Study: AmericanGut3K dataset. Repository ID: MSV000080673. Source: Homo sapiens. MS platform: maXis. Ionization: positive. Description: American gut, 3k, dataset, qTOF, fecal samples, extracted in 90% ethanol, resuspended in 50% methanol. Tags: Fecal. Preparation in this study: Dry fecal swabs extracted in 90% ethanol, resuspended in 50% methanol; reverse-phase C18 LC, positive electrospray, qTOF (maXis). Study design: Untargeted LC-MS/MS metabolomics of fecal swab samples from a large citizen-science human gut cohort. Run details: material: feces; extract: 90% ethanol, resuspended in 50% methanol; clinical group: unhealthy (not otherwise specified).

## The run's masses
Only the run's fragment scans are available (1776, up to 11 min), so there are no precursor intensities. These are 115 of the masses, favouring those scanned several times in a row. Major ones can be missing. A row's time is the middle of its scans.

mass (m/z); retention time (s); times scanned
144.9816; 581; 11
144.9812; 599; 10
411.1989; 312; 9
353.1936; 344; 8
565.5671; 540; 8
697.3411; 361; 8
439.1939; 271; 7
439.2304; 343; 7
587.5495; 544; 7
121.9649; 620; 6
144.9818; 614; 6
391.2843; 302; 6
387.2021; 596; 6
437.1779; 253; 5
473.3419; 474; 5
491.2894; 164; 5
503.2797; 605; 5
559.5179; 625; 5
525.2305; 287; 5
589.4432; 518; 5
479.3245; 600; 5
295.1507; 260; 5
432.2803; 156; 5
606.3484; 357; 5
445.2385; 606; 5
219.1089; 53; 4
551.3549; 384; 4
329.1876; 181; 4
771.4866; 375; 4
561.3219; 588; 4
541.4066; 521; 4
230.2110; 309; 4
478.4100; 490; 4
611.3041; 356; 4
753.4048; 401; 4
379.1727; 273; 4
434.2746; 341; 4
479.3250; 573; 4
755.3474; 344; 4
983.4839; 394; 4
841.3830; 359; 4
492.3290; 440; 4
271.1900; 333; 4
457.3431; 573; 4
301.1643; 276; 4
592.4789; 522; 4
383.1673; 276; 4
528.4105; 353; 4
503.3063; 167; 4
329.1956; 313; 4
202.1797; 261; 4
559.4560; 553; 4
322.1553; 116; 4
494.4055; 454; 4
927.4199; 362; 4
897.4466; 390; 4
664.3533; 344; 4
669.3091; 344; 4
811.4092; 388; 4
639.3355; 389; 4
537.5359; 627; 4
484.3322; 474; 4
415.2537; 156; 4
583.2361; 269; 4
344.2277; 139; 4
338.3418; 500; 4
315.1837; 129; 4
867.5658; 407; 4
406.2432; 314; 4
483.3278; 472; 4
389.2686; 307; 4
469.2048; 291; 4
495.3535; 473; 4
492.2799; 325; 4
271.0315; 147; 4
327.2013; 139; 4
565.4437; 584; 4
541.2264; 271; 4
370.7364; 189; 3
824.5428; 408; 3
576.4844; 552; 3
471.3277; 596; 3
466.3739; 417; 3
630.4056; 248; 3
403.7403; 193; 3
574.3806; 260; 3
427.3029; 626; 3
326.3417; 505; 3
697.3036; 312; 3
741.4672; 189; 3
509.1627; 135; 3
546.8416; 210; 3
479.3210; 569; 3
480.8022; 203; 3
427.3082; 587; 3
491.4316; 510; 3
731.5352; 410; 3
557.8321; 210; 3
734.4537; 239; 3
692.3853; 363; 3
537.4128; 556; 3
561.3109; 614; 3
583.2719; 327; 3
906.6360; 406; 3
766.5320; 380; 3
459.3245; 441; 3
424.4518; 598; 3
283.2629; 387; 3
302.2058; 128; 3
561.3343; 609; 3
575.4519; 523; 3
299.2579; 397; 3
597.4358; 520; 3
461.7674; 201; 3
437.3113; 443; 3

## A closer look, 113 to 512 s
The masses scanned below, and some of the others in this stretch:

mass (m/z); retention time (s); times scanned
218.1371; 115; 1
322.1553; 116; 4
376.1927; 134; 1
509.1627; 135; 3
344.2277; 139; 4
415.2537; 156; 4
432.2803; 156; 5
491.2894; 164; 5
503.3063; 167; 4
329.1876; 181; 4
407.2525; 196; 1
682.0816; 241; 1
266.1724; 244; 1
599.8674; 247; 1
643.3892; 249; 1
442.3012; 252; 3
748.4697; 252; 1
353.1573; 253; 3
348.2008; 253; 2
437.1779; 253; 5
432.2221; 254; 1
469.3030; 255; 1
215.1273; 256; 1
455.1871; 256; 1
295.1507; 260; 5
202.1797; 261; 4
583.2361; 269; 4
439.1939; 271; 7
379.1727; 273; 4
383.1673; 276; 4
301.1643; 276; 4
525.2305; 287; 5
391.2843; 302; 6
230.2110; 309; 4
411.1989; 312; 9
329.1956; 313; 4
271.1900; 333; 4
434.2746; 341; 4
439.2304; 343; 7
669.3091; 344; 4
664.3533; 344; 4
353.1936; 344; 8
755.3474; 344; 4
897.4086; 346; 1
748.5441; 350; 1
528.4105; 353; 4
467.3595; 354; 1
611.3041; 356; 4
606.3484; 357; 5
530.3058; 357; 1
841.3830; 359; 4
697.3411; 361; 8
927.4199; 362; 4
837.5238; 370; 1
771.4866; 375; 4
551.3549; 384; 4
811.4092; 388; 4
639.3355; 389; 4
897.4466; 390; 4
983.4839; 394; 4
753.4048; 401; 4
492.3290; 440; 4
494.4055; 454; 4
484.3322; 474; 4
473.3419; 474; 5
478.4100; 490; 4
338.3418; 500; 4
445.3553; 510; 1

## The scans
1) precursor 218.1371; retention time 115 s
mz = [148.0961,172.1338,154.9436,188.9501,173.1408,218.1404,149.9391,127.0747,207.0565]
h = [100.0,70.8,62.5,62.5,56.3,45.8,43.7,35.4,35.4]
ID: Ion formula probably C10H20NO4+. This scan alone may not settle the call. (p = 0.83).
Assigned peaks:
- 218.1404 C10H20NO4+ (precursor)
- 172.1338 C9H18NO2+
- 148.0961 C6H14NO3+
- 127.0747 C7H11O2+

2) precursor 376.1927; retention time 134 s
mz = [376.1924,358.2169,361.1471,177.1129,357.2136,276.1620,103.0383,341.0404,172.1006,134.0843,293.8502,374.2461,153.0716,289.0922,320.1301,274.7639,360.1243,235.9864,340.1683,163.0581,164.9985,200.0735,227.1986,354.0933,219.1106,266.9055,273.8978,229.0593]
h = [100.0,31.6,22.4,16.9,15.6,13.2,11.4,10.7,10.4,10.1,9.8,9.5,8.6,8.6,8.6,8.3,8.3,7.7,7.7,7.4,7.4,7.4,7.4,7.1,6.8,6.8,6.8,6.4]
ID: Precursor loses C4H8 to 320.1301. By mass alone: 103.0383 C4H7O3+.

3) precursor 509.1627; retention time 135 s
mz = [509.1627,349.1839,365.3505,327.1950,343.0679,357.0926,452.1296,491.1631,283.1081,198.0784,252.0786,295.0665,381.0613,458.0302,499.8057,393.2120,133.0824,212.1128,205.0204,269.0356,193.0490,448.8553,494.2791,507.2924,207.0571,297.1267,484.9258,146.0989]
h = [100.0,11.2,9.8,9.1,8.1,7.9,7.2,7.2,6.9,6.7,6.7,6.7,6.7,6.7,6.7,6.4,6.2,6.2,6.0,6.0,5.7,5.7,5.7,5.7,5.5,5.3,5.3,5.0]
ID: Ion formula probably C22H30NaO12+. This scan alone may not settle the call.

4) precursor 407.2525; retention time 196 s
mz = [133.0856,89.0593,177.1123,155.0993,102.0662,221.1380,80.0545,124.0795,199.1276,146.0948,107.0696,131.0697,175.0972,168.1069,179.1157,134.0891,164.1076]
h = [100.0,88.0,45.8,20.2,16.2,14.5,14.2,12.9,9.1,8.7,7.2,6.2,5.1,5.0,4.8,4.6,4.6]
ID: By mass alone: 107.0696 C4H11O3+, 89.0593 C4H9O2+. Commonly read as 89.0593 (polyethylene glycol unit), though other structures fit.

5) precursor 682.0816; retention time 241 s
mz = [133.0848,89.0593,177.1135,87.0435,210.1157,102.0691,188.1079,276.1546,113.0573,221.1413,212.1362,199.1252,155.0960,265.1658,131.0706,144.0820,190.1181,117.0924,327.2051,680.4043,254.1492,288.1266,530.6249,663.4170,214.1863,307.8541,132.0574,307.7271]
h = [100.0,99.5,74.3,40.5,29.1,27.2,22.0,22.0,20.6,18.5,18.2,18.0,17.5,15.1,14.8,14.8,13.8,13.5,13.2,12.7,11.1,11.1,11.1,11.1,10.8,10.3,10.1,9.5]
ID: By mass alone: 131.0706 C6H11O3+, 89.0593 C4H9O2+, 87.0435 C4H7O2+. Commonly read as 89.0593 (polyethylene glycol unit), though other structures fit.

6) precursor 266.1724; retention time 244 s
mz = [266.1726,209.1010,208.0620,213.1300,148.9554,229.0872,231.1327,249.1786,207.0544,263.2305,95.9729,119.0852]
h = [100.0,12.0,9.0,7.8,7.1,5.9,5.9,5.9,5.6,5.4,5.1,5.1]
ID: Composition C13H25NNaO3+; not identified further. This ion alone may not settle the call.

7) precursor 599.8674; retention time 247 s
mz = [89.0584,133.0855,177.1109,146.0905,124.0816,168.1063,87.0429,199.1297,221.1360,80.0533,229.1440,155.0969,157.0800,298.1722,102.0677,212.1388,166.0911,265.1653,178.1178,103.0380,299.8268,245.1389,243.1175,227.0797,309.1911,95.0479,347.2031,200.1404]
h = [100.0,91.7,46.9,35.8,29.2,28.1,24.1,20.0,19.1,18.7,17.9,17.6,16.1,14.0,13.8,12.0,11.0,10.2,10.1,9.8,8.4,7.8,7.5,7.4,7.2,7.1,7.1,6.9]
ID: By mass alone: 103.0380 C4H7O3+, 87.0429 C4H7O2+.

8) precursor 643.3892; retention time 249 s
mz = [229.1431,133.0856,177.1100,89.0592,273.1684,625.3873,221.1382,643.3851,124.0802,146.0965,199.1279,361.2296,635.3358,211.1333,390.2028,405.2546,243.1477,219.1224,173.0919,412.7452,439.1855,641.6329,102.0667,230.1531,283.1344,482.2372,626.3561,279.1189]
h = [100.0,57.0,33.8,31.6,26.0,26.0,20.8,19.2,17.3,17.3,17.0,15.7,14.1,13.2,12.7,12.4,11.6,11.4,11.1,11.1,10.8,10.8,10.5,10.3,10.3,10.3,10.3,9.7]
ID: Ion formula probably C30H59O14+. This scan alone may not settle the call. (p = 0.78).
Assigned peaks:
- 643.3851 C30H59O14+ (precursor)
- 273.1684 C14H25O5+
- 229.1431 C12H21O4+
- 221.1382 C10H21O5+
- 219.1224 C10H19O5+
- 211.1333 C12H19O3+
- 89.0592 C4H9O2+

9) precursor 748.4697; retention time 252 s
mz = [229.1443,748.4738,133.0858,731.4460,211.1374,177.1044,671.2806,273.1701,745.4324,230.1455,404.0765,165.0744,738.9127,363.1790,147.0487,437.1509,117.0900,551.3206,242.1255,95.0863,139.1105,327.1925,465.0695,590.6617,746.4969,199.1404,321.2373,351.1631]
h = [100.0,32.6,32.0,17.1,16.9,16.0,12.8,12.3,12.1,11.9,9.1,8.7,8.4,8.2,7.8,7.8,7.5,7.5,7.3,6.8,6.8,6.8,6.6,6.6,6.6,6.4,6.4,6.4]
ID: Likely formula C34H66O16 ([M+NH4]+, ion C34H70NO16+). This scan alone may not settle the call. (p = 0.81).
Candidates for C34H66O16 [M+NH4]+, with the chance of each:
- O=C(O)CCCCCCCCC(=O)OCCOCCOCCOCCOCCOCCOCCOCCOCCOCCOCCOCCO (in silico): 0.07
- O=C(CCCCCCCCC(=O)OCCOCCOCCOCCOCCOCCO)OCCOCCOCCOCCOCCOCCO (in silico): 0.05
- none of these: 0.88
Assigned peaks:
- 748.4738 C34H70NO16+ (precursor)
- 437.1509 C14H29O15+
- 363.1790 C20H27O6+
- 351.1631 C15H27O9+
- 273.1701 C14H25O5+
- 229.1443 C12H21O4+
- 165.0744 C6H13O5+
- 139.1105 C9H15O+
- 117.0900 C6H13O2+
- 95.0863 C7H11+

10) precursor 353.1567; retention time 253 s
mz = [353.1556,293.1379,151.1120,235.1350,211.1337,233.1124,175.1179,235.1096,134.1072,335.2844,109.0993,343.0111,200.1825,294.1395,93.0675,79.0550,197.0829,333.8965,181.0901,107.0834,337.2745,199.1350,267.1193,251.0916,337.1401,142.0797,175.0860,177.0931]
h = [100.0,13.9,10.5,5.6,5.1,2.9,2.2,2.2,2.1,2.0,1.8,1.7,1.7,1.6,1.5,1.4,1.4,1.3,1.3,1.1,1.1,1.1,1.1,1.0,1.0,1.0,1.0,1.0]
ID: Ion formula probably C16H26NaO7+. (p = 0.87).
Assigned peaks:
- 353.1556 C16H26NaO7+ (precursor)
- 293.1379 C16H21O5+
- 267.1193 C12H20NaO5+
- 251.0916 C13H15O5+
- 211.1337 C12H19O3+
- 151.1120 C10H15O+
- 79.0550 C6H7+

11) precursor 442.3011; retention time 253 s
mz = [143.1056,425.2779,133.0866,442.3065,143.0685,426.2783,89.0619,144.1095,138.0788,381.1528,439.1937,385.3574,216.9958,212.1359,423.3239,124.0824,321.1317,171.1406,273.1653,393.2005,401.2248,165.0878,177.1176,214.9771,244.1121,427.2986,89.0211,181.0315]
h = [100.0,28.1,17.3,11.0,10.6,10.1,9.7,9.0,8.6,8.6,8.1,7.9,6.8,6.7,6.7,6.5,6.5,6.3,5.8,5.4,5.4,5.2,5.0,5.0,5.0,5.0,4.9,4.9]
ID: [M+NH4]+ of C20H40O9; best candidate, uncertain: CCCCCC(=O)OCCOCCOCCOCCOCCOCCOCCO. This scan alone may not settle the call. (p = 0.66).
Candidates for C20H40O9 [M+NH4]+, with the chance of each:
- CCCCCC(=O)OCCOCCOCCOCCOCCOCCOCCO: 0.66
- none of these: 0.34
Assigned peaks:
- 143.1056 C8H15O2+

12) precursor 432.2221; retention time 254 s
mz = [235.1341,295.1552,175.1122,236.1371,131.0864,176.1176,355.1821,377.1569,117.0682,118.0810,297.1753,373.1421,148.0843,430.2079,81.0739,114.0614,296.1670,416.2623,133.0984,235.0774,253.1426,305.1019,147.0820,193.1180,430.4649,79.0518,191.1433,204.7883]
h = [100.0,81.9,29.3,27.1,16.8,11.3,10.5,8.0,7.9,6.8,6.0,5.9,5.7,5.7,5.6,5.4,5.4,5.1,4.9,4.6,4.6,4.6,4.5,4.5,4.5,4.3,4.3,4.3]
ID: Ion formula probably C20H34NO9+. This scan alone may not settle the call. (p = 0.82).
Assigned peaks:
- 295.1552 C16H23O5+
- 253.1426 C14H21O4+
- 235.1341 C17H17N+•
- 191.1433 C13H19O+
- 175.1122 C12H15O+

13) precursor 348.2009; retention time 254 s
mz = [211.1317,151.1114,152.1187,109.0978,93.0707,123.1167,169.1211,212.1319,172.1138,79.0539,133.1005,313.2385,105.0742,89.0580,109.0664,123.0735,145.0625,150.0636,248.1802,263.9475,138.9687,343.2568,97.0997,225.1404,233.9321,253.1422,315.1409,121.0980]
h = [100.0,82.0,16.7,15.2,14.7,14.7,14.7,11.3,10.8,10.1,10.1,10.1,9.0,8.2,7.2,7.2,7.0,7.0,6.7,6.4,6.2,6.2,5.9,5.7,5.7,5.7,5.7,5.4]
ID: Ion formula probably C16H30NO7+. (p = 0.73).
Candidates for C16H26O7 [M+NH4]+, with the chance of each:
- Picrocrocin, CC1=C(C=O)C(C)(C)CC(OC2OC(CO)C(O)C(O)C2O)C1: 0.07
- CC(=O)OCC1OC(C(C)(C)C)C(OC(C)=O)C1COC(C)=O: 0.04
- CCCC1(CCOC(C)=O)CC(OC(C)=O)C(COC(C)=O)O1: 0.04
- none of these: 0.85
Assigned peaks:
- 253.1422 C14H21O4+
- 211.1317 C12H19O3+
- 169.1211 C10H17O2+
- 151.1114 C10H15O+
- 123.1167 C9H15+
- 93.0707 C7H9+
- 79.0539 C6H7+

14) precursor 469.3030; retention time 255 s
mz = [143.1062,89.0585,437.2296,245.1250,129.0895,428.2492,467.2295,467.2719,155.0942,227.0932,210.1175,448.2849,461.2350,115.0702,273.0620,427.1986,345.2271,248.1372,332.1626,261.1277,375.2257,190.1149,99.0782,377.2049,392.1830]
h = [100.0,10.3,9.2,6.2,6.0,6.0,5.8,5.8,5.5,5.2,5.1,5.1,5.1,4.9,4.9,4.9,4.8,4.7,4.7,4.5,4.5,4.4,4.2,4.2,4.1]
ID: Composition C22H45O10+; not identified further. This scan alone may not settle the call. (p = 0.90).
Assigned peaks:
- 143.1062 C8H15O2+
- 89.0585 C4H9O2+

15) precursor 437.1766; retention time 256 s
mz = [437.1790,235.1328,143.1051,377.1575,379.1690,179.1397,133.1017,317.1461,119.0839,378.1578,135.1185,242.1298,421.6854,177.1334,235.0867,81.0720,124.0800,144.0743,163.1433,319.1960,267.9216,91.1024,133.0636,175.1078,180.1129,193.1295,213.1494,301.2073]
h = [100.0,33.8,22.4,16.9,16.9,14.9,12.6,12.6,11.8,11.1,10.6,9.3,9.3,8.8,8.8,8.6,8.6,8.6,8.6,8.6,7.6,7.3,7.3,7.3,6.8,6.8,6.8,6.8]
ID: Ion formula probably C20H30NaO9+. This scan alone may not settle the call.

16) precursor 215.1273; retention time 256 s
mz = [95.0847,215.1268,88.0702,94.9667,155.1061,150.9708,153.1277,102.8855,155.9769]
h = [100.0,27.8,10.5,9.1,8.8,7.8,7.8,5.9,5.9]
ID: Ion formula probably C11H19O4+. (p = 0.52).
Candidates for C11H18O4 [M+H]+, with the chance of each:
- dimethyl 1,3-dimethylcyclopentane-1,3-dicarboxylate, COC(=O)C1(C)CCC(C)(C(=O)OC)C1: 0.11
- none of these: 0.89
Assigned peaks:
- 215.1268 C11H19O4+ (precursor)
- 155.1061 C9H15O2+
- 153.1277 C10H17O+
- 95.0847 C7H11+

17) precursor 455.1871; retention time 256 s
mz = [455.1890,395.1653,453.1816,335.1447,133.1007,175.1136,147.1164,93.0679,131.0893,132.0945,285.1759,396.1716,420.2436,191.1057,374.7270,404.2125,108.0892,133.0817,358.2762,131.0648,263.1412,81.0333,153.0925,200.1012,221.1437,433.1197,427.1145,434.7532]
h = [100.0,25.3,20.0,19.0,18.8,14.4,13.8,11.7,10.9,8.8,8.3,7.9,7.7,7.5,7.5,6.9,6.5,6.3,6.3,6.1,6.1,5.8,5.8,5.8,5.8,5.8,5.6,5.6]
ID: Precursor loses C2H4O2 to 395.1653. By mass alone: 147.1164 C11H15+.

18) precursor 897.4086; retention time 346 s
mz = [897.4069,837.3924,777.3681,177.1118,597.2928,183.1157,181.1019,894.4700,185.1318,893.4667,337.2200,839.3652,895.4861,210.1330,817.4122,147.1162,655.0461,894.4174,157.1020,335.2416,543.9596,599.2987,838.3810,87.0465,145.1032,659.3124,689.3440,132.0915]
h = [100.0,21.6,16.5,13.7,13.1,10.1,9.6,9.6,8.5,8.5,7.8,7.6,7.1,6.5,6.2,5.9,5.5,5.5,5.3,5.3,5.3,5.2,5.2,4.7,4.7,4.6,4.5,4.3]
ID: Ion formula probably C42H66NaO19+. (p = 0.64).
Assigned peaks:
- 897.4069 C42H66NaO19+ (precursor)
- 837.3924 C42H61O17+
- 599.2987 C28H48NaO12+
- 337.2200 C16H33O7+
- 335.2416 C17H35O6+
- 185.1318 C14H17+
- 183.1157 C14H15+
- 181.1019 C14H13+
- 147.1162 C11H15+

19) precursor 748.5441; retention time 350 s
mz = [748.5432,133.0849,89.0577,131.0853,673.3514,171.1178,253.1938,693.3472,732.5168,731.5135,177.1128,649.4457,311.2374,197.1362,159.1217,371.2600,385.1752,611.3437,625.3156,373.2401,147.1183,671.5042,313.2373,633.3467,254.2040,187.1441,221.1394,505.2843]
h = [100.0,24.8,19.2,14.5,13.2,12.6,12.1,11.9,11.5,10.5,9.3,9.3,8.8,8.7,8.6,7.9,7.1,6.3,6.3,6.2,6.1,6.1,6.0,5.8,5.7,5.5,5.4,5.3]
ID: Ion formula probably C36H78NO14+. This scan alone may not settle the call.

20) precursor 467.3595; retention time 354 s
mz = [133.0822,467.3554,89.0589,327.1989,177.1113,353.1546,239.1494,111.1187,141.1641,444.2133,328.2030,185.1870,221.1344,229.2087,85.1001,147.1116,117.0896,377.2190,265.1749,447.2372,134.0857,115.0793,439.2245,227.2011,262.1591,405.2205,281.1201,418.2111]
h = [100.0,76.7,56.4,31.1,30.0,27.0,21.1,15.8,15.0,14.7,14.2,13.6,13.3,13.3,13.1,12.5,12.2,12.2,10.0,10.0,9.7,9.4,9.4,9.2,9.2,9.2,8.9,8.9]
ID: Ion formula probably C24H51O8+.

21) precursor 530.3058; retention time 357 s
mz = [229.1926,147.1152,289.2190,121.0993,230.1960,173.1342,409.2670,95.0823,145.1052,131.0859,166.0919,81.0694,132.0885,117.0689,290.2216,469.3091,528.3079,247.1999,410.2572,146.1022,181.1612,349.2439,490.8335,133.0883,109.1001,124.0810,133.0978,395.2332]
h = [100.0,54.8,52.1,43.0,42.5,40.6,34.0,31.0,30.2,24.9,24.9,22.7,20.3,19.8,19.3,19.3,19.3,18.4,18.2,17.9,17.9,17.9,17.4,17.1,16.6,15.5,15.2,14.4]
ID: By mass alone: 131.0859 C10H11+, 117.0689 C9H9+, 109.1001 C8H13+, 81.0694 C6H9+.

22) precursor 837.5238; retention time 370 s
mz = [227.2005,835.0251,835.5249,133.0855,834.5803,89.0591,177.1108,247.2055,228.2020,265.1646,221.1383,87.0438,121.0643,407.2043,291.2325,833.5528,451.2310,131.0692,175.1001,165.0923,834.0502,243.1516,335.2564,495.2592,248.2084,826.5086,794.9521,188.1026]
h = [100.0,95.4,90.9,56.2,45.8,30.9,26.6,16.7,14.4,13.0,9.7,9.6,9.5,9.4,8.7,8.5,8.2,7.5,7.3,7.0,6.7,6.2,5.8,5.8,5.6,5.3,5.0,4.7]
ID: By mass alone: 89.0591 C4H9O2+, 87.0438 C4H7O2+. Commonly read as 89.0591 (polyethylene glycol unit), though other structures fit.

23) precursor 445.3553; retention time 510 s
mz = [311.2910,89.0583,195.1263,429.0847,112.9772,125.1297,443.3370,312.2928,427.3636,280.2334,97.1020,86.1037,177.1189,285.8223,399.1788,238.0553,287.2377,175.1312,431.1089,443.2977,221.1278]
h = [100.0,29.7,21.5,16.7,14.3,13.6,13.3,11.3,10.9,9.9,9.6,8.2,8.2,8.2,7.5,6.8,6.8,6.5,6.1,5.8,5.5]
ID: Ion formula probably C25H49O6+. This scan alone may not settle the call. Much of the strong signal is not assigned to this ion.

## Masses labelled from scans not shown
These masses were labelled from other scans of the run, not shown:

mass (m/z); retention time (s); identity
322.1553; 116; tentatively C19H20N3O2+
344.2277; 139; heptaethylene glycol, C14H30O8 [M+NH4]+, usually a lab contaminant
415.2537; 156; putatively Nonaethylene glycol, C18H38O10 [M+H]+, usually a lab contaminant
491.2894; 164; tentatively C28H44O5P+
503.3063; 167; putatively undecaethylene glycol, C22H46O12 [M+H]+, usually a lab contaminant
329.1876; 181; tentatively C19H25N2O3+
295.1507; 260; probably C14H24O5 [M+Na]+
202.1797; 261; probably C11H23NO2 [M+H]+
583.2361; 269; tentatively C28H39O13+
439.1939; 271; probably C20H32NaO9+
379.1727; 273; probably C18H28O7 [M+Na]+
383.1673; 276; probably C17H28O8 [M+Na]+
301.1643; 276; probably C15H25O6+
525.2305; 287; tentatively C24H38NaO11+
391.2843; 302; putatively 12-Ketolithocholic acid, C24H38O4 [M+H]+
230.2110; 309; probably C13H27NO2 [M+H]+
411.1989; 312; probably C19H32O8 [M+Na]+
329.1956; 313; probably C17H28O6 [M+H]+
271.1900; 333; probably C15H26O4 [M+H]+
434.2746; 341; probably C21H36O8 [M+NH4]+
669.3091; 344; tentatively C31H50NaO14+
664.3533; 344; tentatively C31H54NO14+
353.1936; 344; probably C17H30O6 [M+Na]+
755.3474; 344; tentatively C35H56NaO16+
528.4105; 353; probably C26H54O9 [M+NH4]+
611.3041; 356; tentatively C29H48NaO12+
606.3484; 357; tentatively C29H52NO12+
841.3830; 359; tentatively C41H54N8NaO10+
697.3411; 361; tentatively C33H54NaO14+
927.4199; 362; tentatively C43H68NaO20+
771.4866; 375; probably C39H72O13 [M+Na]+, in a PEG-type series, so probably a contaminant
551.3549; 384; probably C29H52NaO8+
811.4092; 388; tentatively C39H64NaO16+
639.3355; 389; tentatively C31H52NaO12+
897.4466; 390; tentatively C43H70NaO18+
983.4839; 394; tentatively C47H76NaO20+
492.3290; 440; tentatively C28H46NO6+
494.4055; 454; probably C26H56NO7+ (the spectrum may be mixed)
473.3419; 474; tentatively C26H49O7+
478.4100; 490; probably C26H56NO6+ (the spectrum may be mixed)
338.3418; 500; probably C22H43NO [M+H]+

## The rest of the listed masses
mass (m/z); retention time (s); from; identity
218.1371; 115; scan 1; tentatively C10H20NO4+
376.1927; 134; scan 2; unknown
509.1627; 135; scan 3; tentatively C22H30NaO12+
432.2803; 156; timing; probably [M+NH4]+ of the molecule that gives 415.2537 (putatively Nonaethylene glycol), usually a lab contaminant
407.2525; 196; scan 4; unknown
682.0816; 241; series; likely an ethoxylated polymer, one of a series 44.026 Da apart in neutral mass
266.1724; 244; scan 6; probably C13H25NNaO3+
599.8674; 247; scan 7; unknown
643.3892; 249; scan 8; tentatively C30H59O14+
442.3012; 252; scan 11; tentatively CCCCCC(=O)OCCOCCOCCOCCOCCOCCOCCO, C20H40O9 [M+NH4]+, usually a lab contaminant
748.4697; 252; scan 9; probably C34H66O16 [M+NH4]+, in a PEG-type series, so probably a contaminant
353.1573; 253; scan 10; tentatively C16H26NaO7+
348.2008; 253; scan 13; tentatively C16H30NO7+
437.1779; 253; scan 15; tentatively C20H30NaO9+
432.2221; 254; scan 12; tentatively C20H34NO9+
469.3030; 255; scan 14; probably C22H45O10+
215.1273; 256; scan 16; tentatively C11H19O4+
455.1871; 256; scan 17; unknown
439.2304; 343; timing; probably [M+Na]+ of the molecule that gives 434.2746 (C21H36O8)
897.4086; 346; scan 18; tentatively C42H66NaO19+
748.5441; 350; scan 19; tentatively C36H78NO14+
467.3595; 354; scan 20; tentatively C24H51O8+
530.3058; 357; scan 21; unknown
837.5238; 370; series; likely an ethoxylated polymer, one of a series 44.026 Da apart in neutral mass
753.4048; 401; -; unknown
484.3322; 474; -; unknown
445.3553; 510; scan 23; tentatively C25H49O6+ (the spectrum may be mixed)

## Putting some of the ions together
- At 156 s, 2 masses probably come from one molecule, putatively Nonaethylene glycol (C18H38O10), usually a lab contaminant: 415.2537 [M+H]+ and 432.2803 [M+NH4]+.
- At 341 s, 2 masses probably come from one molecule, C21H36O8: 434.2746 [M+NH4]+ and 439.2304 [M+Na]+.